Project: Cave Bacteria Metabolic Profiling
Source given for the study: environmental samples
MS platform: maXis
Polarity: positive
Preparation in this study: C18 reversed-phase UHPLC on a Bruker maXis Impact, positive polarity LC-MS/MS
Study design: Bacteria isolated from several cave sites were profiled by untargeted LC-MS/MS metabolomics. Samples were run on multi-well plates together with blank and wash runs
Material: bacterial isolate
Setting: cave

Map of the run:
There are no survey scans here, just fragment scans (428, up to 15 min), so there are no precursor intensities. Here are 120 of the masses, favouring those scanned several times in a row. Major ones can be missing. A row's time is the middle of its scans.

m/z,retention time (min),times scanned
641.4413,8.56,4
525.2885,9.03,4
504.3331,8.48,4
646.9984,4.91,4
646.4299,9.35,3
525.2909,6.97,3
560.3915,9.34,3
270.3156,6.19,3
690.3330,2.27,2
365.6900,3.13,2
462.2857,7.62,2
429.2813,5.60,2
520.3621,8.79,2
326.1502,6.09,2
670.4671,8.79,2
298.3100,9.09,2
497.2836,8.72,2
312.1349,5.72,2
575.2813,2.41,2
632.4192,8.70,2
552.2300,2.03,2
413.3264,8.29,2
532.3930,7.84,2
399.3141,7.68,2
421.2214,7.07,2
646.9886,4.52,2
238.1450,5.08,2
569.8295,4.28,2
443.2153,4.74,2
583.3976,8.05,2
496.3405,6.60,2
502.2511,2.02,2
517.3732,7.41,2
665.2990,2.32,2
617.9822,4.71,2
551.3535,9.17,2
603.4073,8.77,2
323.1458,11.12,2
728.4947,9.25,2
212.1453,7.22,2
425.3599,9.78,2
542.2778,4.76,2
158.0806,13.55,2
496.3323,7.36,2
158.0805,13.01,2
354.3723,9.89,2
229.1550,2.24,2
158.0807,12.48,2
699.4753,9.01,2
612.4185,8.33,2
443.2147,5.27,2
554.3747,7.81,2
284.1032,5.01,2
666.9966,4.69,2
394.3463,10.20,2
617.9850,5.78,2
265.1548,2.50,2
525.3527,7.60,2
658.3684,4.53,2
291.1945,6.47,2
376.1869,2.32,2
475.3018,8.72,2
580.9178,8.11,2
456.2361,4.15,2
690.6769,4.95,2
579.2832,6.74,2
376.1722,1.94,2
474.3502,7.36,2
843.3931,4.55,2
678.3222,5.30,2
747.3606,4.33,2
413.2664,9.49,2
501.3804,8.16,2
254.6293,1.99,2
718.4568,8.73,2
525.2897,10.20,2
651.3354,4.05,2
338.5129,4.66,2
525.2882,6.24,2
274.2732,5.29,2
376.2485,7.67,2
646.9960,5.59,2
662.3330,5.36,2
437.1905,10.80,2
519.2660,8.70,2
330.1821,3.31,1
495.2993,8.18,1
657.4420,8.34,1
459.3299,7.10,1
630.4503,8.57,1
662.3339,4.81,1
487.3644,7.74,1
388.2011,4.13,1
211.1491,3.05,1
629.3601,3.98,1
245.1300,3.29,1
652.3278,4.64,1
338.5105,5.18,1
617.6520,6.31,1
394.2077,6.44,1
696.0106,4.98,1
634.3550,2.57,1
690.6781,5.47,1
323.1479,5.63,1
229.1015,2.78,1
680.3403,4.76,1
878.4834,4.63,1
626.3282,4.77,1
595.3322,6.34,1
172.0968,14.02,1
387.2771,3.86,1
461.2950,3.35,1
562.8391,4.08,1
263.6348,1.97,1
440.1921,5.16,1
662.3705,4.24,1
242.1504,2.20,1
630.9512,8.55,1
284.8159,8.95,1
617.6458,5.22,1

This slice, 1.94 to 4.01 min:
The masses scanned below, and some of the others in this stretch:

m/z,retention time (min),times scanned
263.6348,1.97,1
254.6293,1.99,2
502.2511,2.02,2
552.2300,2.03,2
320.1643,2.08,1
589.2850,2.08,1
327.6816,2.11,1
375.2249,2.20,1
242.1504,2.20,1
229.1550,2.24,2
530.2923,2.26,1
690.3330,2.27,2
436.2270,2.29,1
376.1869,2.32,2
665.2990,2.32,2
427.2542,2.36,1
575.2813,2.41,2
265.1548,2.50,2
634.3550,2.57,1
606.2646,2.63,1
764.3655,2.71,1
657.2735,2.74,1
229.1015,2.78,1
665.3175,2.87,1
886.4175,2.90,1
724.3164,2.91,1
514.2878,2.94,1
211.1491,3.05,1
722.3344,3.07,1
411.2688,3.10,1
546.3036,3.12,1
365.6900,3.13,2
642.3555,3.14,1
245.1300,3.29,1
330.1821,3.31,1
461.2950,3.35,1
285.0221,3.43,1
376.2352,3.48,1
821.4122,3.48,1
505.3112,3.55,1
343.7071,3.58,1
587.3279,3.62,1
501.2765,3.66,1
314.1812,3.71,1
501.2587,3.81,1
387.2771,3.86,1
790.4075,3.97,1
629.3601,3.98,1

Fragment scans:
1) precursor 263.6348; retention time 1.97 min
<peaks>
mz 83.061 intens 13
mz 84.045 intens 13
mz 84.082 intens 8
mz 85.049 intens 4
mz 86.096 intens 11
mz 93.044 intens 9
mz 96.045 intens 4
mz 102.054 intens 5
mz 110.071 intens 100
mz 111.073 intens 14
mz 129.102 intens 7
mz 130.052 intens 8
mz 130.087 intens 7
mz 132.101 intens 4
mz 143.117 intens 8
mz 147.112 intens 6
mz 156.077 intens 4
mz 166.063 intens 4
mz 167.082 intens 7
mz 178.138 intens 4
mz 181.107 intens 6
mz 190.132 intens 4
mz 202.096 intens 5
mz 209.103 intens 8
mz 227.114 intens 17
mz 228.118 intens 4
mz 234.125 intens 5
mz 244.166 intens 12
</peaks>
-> Formula: undetermined. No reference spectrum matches.

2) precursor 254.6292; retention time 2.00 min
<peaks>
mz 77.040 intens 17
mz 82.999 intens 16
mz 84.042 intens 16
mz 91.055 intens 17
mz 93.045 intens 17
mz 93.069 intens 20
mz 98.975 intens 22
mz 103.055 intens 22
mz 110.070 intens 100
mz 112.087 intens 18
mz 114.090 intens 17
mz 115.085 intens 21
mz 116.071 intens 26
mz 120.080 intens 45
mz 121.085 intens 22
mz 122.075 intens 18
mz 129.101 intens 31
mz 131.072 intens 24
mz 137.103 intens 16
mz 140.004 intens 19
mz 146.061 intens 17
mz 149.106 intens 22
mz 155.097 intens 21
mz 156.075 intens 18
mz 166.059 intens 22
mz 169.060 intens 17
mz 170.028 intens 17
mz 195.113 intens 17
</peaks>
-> Formula: undetermined. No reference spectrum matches.

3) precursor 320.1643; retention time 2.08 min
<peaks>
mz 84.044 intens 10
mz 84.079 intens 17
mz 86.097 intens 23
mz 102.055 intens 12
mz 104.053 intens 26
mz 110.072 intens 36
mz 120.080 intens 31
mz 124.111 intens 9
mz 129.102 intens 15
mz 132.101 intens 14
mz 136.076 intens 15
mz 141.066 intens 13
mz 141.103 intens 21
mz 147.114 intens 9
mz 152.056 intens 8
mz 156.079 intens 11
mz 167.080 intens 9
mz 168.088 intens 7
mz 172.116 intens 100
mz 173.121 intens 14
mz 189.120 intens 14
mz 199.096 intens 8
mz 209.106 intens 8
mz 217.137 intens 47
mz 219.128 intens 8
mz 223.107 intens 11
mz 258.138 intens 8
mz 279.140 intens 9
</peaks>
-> Small ions: 102.055 C4H8NO2+, 86.097 C5H12N+, 84.079 C5H10N+. Possible markers: 86.097 (leucine or isoleucine immonium), 84.079 (lysine or pipecolate immonium). Candidate ion formulas, none certain: C13H26N3O4S+, score 0.16. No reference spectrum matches.

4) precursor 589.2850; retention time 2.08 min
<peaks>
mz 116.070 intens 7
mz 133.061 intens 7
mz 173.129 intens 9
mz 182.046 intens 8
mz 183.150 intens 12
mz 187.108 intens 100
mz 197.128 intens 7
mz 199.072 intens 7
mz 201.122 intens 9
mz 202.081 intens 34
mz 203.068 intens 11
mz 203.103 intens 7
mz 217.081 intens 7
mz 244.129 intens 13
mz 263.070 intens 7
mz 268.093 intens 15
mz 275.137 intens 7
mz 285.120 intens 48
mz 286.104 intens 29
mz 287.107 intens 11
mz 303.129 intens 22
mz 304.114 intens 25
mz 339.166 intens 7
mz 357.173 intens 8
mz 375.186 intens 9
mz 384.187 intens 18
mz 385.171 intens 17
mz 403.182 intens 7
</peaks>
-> Ion formula probably C24H41N6O11+.
Assigned peaks: 116.070: C5H10NO2+ | 133.061: C4H9N2O3+ | 173.129: C8H17N2O2+ | 183.150: C10H19N2O+ | 187.108: C8H15N2O3+ | 197.128: C10H17N2O2+ | 201.122: C9H17N2O3+ | 244.129: C10H18N3O4+ | 268.093: C11H14N3O5+ | 286.104: C11H16N3O6+

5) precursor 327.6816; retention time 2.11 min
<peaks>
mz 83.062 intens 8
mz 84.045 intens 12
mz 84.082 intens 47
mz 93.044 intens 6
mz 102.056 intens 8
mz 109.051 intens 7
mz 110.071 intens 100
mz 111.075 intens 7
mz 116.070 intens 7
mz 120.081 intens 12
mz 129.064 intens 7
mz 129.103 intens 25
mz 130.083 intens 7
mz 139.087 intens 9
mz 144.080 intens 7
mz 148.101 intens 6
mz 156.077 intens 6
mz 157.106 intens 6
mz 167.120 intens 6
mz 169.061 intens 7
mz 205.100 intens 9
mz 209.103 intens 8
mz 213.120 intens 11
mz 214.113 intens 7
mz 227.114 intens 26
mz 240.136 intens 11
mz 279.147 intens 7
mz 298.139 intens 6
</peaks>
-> Small ions: 116.070 C5H10NO2+, 102.056 C4H8NO2+, 84.082 C5H10N+, 84.045 C4H6NO+, 83.062 C4H7N2+. Possible markers: 84.082 (lysine or pipecolate immonium). Formula: undetermined. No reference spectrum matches.

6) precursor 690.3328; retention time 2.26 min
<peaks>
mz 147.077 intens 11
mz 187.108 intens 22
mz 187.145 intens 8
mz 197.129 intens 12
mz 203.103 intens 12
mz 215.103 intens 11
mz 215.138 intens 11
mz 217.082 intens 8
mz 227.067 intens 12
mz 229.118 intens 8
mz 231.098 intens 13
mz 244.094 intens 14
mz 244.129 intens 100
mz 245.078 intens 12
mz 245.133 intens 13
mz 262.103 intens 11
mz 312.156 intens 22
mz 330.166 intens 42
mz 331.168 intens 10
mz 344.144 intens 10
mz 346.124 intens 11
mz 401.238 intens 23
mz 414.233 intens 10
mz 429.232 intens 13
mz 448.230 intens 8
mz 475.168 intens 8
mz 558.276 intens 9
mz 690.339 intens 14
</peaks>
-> C28H48N7O13+; most likely C28H47N7O13 as [M+H]+. No structure assigned.
Assigned peaks: 147.077: C5H11N2O3+ | 187.108: C8H15N2O3+ | 187.145: C9H19N2O2+ | 197.129: C10H17N2O2+ | 215.138: C10H19N2O3+

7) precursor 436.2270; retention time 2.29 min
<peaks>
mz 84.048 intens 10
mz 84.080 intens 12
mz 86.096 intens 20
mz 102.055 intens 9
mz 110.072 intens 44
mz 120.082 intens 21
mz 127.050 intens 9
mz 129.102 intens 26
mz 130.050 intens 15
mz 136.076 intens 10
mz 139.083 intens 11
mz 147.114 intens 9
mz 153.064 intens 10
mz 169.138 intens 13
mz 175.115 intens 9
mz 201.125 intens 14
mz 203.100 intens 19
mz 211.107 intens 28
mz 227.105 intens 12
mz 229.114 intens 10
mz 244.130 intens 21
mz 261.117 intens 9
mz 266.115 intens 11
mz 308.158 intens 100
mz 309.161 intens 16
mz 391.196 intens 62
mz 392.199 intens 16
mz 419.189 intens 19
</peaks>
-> Small ions: 102.055 C4H8NO2+, 86.096 C5H12N+, 84.080 C5H10N+. Possible markers: 86.096 (leucine or isoleucine immonium). Formula: undetermined. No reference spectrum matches.

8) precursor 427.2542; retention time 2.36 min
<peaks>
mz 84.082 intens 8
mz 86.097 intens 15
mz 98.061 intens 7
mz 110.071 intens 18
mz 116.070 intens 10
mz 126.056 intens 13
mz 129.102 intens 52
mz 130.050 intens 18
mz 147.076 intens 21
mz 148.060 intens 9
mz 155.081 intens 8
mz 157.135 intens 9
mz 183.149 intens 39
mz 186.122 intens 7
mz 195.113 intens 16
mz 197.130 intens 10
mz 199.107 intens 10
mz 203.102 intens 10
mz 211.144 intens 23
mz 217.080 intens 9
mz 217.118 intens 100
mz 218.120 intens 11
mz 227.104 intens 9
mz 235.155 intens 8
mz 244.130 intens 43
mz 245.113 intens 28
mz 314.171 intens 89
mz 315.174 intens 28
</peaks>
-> C20H35N4O6+; most likely C20H34N4O6 as [M+H]+. No structure assigned. Likely class: Polypeptides.
Assigned peaks: 84.082: C5H10N+ | 86.097: C5H12N+ | 98.061: C5H8NO+ | 110.071: C5H8N3+ | 116.070: C5H10NO2+ | 126.056: C6H8NO2+ | 129.102: C6H13N2O+ | 130.050: C5H8NO3+ | 147.076: C5H11N2O3+ | 148.060: C5H10NO4+ | 155.081: C7H11N2O2+ | 157.135: C8H17N2O+ | 183.149: C10H19N2O+ | 186.122: C8H16N3O2+ | 195.113: C10H15N2O2+ | 199.107: C9H15N2O3+ | 203.102: C8H15N2O4+ | 211.144: C11H19N2O2+ | 217.080: C8H13N2O5+ | 217.118: C9H17N2O4+ | 227.104: C10H15N2O4+ | 244.130: C10H18N3O4+ | 245.113: C10H17N2O5+ | 314.171: C14H24N3O5+

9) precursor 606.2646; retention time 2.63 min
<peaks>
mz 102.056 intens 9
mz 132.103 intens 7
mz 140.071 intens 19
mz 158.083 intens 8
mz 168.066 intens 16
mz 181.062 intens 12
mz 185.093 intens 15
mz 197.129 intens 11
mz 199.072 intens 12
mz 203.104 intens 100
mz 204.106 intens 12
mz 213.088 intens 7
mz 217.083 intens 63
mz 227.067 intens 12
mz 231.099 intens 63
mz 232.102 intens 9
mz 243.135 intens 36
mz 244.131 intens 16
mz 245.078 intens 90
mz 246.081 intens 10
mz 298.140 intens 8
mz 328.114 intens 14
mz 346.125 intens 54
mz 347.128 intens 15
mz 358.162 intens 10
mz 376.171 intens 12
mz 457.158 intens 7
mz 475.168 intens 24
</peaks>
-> C24H40N5O13+; most likely C24H39N5O13 as [M+H]+. No structure assigned.
Assigned peaks: 102.056: C4H8NO2+ | 132.103: C6H14NO2+ | 140.071: C7H10NO2+ | 158.083: C7H12NO3+ | 168.066: C8H10NO3+ | 181.062: C8H9N2O3+ | 185.093: C8H13N2O3+ | 197.129: C10H17N2O2+ | 199.072: C8H11N2O4+ | 203.104: C8H15N2O4+ | 213.088: C9H13N2O4+ | 217.083: C8H13N2O5+ | 227.067: C9H11N2O5+ | 231.099: C9H15N2O5+ | 243.135: C11H19N2O4+ | 245.078: C9H13N2O6+ | 298.140: C13H20N3O5+ | 346.125: C13H20N3O8+ | 358.162: C15H24N3O7+
Chance of each structure for C24H39N5O13 [M+H]+: CCC(C)C(NC(=O)C(CCC(=O)O)NC(=O)C(CC(=O)O)NC(=O)C(CCC(=O)O)NC(=O)C(N)C(C)O)C(=O)O (in silico): 6% | CC(C)CC(NC(=O)C(CCC(=O)O)NC(=O)C(CC(=O)O)NC(=O)C(CCC(=O)O)NC(=O)C(N)C(C)O)C(=O)O (in silico): 4% | something else: 90%

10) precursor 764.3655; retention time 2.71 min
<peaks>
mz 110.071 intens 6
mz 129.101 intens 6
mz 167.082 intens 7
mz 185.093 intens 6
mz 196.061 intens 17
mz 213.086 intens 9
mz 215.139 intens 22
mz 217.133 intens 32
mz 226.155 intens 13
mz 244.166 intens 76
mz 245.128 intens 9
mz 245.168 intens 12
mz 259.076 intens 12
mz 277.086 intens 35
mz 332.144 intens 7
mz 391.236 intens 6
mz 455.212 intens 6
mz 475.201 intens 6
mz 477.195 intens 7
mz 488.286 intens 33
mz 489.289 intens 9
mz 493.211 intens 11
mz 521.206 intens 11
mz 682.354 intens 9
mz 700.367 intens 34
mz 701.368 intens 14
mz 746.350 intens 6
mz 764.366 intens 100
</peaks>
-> C35H54N7O10S+; most likely C35H53N7O10S as [M+H]+. No structure assigned.
Assigned peaks: 110.071: C5H8N3+ | 129.101: C6H13N2O+ | 167.082: C8H11N2O2+ | 185.093: C8H13N2O3+ | 213.086: C9H13N2O4+ | 215.139: C10H19N2O3+ | 217.133: C13H17N2O+ | 226.155: C11H20N3O2+ | 244.166: C11H22N3O3+ | 245.128: C14H17N2O2+ | 746.350: C35H52N7O9S+ | 764.366: precursor

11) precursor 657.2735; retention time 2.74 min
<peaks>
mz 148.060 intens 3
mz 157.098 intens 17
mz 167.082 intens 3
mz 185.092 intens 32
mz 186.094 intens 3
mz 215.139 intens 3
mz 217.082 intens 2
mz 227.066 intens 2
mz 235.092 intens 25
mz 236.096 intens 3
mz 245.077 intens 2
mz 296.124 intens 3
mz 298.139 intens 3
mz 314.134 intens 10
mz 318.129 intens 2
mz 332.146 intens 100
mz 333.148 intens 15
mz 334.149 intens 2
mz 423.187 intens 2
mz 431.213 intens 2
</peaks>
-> Composition C27H41N6O13+; not identified further.
Assigned peaks: 157.098: C7H13N2O2+ | 185.092: C8H13N2O3+

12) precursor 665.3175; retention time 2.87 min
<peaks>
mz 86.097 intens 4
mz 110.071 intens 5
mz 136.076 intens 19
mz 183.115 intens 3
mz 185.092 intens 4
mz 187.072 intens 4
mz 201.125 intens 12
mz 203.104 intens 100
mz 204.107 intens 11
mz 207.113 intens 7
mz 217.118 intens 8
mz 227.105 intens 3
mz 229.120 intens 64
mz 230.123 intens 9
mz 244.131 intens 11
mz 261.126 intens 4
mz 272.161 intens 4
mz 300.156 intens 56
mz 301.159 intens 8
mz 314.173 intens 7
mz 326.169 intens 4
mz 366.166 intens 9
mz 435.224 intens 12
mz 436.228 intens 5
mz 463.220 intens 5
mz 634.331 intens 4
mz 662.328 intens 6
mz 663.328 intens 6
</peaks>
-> C30H45N6O11+; most likely C30H44N6O11 as [M+H]+. No structure assigned. Likely class: Polypeptides.
Assigned peaks: 110.071: C5H8N3+ | 136.076: C8H10NO+ | 185.092: C8H13N2O3+ | 201.125: C9H17N2O3+ | 207.113: C11H15N2O2+ | 300.156: C13H22N3O5+
Chance of each structure for C30H44N6O11 [M+H]+: CC(C)CC(N)C(=O)NC(CC(=O)O)C(=O)NC(C)C(=O)NC(Cc1ccc(O)cc1)C(=O)N1CCCC1C(=O)NC(CO)C(=O)O (in silico): 10% | something else: 90%

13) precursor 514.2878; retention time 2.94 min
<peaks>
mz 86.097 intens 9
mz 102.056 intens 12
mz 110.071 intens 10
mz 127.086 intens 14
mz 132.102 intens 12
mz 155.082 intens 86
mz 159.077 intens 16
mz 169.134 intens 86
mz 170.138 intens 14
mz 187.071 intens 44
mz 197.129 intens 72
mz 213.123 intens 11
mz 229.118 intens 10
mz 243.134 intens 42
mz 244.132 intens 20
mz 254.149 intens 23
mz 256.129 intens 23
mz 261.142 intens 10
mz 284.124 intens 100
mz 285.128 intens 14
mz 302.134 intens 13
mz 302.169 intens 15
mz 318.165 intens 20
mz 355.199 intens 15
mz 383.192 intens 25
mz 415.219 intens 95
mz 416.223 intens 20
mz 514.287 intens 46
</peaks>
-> C23H40N5O8+; most likely C23H39N5O8 as [M+H]+. No structure assigned.
Assigned peaks: 86.097: C5H12N+ | 102.056: C4H8NO2+ | 110.071: C5H8N3+ | 127.086: C6H11N2O+ | 132.102: C6H14NO2+ | 155.082: C7H11N2O2+ | 159.077: C6H11N2O3+ | 169.134: C9H17N2O+ | 187.071: C7H11N2O4+ | 197.129: C10H17N2O2+ | 213.123: C10H17N2O3+ | 229.118: C10H17N2O4+ | 243.134: C11H19N2O4+ | 256.129: C11H18N3O4+ | 261.142: C11H21N2O5+ | 284.124: C12H18N3O5+ | 415.219: C18H31N4O7+ | 514.287: precursor

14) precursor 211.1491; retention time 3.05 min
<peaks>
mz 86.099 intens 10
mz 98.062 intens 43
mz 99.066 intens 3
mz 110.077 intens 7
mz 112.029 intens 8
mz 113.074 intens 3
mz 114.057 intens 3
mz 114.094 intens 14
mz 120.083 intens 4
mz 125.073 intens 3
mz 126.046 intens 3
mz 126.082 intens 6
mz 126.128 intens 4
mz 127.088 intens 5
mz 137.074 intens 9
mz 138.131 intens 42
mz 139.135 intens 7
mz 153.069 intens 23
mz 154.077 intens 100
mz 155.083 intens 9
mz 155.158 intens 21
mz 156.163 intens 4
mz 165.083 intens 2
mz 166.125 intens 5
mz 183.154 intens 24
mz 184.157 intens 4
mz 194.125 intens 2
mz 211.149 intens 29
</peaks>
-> Neutral losses: CO to 183.154. Formula: undetermined. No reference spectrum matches.

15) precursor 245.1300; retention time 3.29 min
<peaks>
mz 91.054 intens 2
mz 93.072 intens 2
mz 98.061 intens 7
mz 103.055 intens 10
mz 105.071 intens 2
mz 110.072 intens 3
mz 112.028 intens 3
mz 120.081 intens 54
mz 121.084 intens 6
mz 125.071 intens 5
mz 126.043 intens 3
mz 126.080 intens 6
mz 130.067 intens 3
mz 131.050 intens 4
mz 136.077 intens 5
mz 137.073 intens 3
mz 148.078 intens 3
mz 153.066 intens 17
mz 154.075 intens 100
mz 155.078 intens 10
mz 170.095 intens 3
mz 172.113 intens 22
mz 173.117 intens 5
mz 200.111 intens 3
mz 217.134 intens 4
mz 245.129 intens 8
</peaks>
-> Composition C14H17N2O2+; not identified further.
Assigned peaks: 98.061: C5H8NO+ | 103.055: C8H7+ | 120.081: C8H10N+ | 125.071: C6H9N2O+ | 131.050: C9H7O+ | 136.077: C8H10NO+ | 153.066: C7H9N2O2+ | 172.113: C12H14N+ | 217.134: C13H17N2O+ | 245.129: precursor

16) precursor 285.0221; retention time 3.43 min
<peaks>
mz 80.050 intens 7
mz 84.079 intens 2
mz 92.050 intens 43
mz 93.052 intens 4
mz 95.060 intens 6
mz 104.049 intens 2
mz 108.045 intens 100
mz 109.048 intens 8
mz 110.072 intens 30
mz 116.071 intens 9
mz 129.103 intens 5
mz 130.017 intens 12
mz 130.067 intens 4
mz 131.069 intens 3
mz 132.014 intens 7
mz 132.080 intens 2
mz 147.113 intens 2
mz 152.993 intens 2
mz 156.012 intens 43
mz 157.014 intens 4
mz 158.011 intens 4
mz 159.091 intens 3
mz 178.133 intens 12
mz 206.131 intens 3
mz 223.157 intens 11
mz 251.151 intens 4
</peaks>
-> Level 3: C10H9ClN4O2S | [M+H]+ | Sulfachloropyridazine or isomer | Nc1ccc(S(=O)(=O)Nc2ccc(Cl)nn2)cc1.
Assigned peaks: 80.050: C5H6N+ | 92.050: C6H6N+ | 108.045: C6H6NO+ | 130.017: C4H5ClN3+ | 156.012: C6H6NO2S+

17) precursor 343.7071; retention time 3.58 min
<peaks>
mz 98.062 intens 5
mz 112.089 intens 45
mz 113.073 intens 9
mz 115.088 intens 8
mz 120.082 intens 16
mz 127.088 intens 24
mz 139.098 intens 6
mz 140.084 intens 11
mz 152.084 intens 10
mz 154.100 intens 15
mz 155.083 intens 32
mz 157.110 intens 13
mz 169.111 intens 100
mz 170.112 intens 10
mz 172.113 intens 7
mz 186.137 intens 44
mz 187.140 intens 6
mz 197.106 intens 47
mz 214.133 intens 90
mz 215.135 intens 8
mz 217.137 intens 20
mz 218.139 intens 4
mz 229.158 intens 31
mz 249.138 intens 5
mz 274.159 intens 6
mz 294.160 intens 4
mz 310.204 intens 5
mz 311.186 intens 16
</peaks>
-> Small ions: 127.088 C6H11N2O+, 115.088 C5H11N2O+, 113.073 C5H9N2O+, 98.062 C5H8NO+. Formula: undetermined. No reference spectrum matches.

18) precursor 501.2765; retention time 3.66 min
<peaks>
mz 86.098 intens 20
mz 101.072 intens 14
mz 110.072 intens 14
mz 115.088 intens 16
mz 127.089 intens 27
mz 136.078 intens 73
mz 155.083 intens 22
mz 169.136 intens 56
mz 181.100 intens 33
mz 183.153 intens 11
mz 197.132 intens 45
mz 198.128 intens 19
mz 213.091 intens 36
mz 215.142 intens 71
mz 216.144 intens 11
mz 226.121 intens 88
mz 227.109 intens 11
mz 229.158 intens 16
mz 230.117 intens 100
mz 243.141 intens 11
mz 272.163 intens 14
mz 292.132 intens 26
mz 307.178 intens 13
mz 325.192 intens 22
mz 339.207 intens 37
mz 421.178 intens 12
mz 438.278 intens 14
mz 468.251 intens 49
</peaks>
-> Small ions: 115.088 C5H11N2O+, 101.072 C4H9N2O+, 86.098 C5H12N+. Possible markers: 86.098 (leucine or isoleucine immonium). Formula: undetermined. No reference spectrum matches.

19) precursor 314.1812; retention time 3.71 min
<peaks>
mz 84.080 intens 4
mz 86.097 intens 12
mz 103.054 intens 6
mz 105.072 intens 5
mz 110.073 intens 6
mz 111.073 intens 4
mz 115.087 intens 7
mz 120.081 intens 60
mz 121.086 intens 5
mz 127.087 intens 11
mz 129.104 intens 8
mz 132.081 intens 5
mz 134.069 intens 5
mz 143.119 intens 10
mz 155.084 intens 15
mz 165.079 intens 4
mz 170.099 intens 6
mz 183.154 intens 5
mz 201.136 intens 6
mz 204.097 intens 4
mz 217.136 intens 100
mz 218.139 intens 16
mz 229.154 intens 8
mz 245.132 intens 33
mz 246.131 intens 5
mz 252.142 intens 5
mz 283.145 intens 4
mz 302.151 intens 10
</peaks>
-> Small ions: 115.087 C5H11N2O+, 86.097 C5H12N+. Formula: undetermined. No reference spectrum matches.

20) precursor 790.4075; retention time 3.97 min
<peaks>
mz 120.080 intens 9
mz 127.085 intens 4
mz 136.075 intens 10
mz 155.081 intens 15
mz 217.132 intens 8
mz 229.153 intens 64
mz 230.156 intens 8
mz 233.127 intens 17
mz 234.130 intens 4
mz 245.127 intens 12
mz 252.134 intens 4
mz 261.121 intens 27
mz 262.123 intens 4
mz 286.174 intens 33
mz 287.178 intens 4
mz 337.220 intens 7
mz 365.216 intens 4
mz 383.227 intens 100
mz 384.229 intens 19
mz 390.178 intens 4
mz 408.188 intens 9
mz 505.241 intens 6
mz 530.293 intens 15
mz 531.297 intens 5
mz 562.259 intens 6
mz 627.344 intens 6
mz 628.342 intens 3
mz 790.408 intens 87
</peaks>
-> Likely CCC(C)C(NC(=O)C1CCCN1C(=O)CNC(=O)C1CCCN1C(=O)C(Cc1ccccc1)NC(=O)C1CCCN1C(=O)C(N)Cc1ccc(O)cc1)C(=O)O or a close isomer (C41H55N7O9, [M+H]+).
Assigned peaks: 120.080: C8H10N+ | 136.075: C8H10NO+ | 155.081: C7H11N2O2+ | 217.132: C13H17N2O+ | 229.153: C11H21N2O3+ | 252.134: C12H18N3O3+ | 790.408: precursor

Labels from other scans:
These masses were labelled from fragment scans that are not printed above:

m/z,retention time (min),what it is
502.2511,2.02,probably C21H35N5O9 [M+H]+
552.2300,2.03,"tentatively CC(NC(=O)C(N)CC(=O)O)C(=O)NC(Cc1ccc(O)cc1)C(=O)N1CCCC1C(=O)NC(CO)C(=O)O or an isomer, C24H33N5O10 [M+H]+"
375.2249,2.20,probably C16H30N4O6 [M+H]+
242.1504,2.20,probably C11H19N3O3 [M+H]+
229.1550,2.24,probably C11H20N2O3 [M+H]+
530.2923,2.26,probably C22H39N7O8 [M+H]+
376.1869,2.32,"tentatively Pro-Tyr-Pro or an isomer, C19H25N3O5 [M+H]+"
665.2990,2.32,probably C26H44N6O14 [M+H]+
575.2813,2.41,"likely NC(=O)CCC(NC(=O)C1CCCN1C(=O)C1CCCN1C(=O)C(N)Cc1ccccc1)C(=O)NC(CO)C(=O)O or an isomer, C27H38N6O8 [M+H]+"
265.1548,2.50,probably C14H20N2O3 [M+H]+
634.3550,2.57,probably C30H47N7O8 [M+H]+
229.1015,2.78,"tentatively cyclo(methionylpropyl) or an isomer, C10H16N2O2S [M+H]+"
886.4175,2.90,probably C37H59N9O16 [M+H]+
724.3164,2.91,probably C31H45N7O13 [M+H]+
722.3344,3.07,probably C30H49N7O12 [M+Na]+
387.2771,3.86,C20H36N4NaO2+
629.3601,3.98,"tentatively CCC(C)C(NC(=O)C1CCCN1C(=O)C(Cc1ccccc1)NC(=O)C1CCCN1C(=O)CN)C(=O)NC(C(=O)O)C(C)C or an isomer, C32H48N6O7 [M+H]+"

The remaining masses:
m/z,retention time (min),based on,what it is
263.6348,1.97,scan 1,unassigned
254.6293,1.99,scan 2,unassigned
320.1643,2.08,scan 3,unassigned
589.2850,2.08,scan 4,tentatively C24H41N6O11+
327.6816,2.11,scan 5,unassigned
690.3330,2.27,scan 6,probably C28H47N7O13 [M+H]+
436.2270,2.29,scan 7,unassigned
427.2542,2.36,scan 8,probably C20H34N4O6 [M+H]+
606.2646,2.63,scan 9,probably C24H39N5O13 [M+H]+
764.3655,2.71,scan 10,probably C35H53N7O10S [M+H]+
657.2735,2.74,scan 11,C27H41N6O13+
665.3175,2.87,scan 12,probably C30H44N6O11 [M+H]+
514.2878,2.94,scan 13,probably C23H39N5O8 [M+H]+
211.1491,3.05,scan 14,unassigned
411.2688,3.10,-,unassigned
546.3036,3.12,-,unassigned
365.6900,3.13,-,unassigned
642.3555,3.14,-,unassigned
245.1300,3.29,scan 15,C14H17N2O2+
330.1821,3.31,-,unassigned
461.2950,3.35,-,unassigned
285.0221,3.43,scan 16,"tentatively Sulfachloropyridazine or an isomer, C10H9ClN4O2S [M+H]+, often an added standard"
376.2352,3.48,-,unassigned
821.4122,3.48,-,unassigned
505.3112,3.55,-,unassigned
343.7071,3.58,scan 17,unassigned
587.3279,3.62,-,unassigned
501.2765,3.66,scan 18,unassigned
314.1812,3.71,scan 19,unassigned
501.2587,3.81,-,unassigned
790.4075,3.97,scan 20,"likely CCC(C)C(NC(=O)C1CCCN1C(=O)CNC(=O)C1CCCN1C(=O)C(Cc1ccccc1)NC(=O)C1CCCN1C(=O)C(N)Cc1ccc(O)cc1)C(=O)O or an isomer, C41H55N7O9 [M+H]+"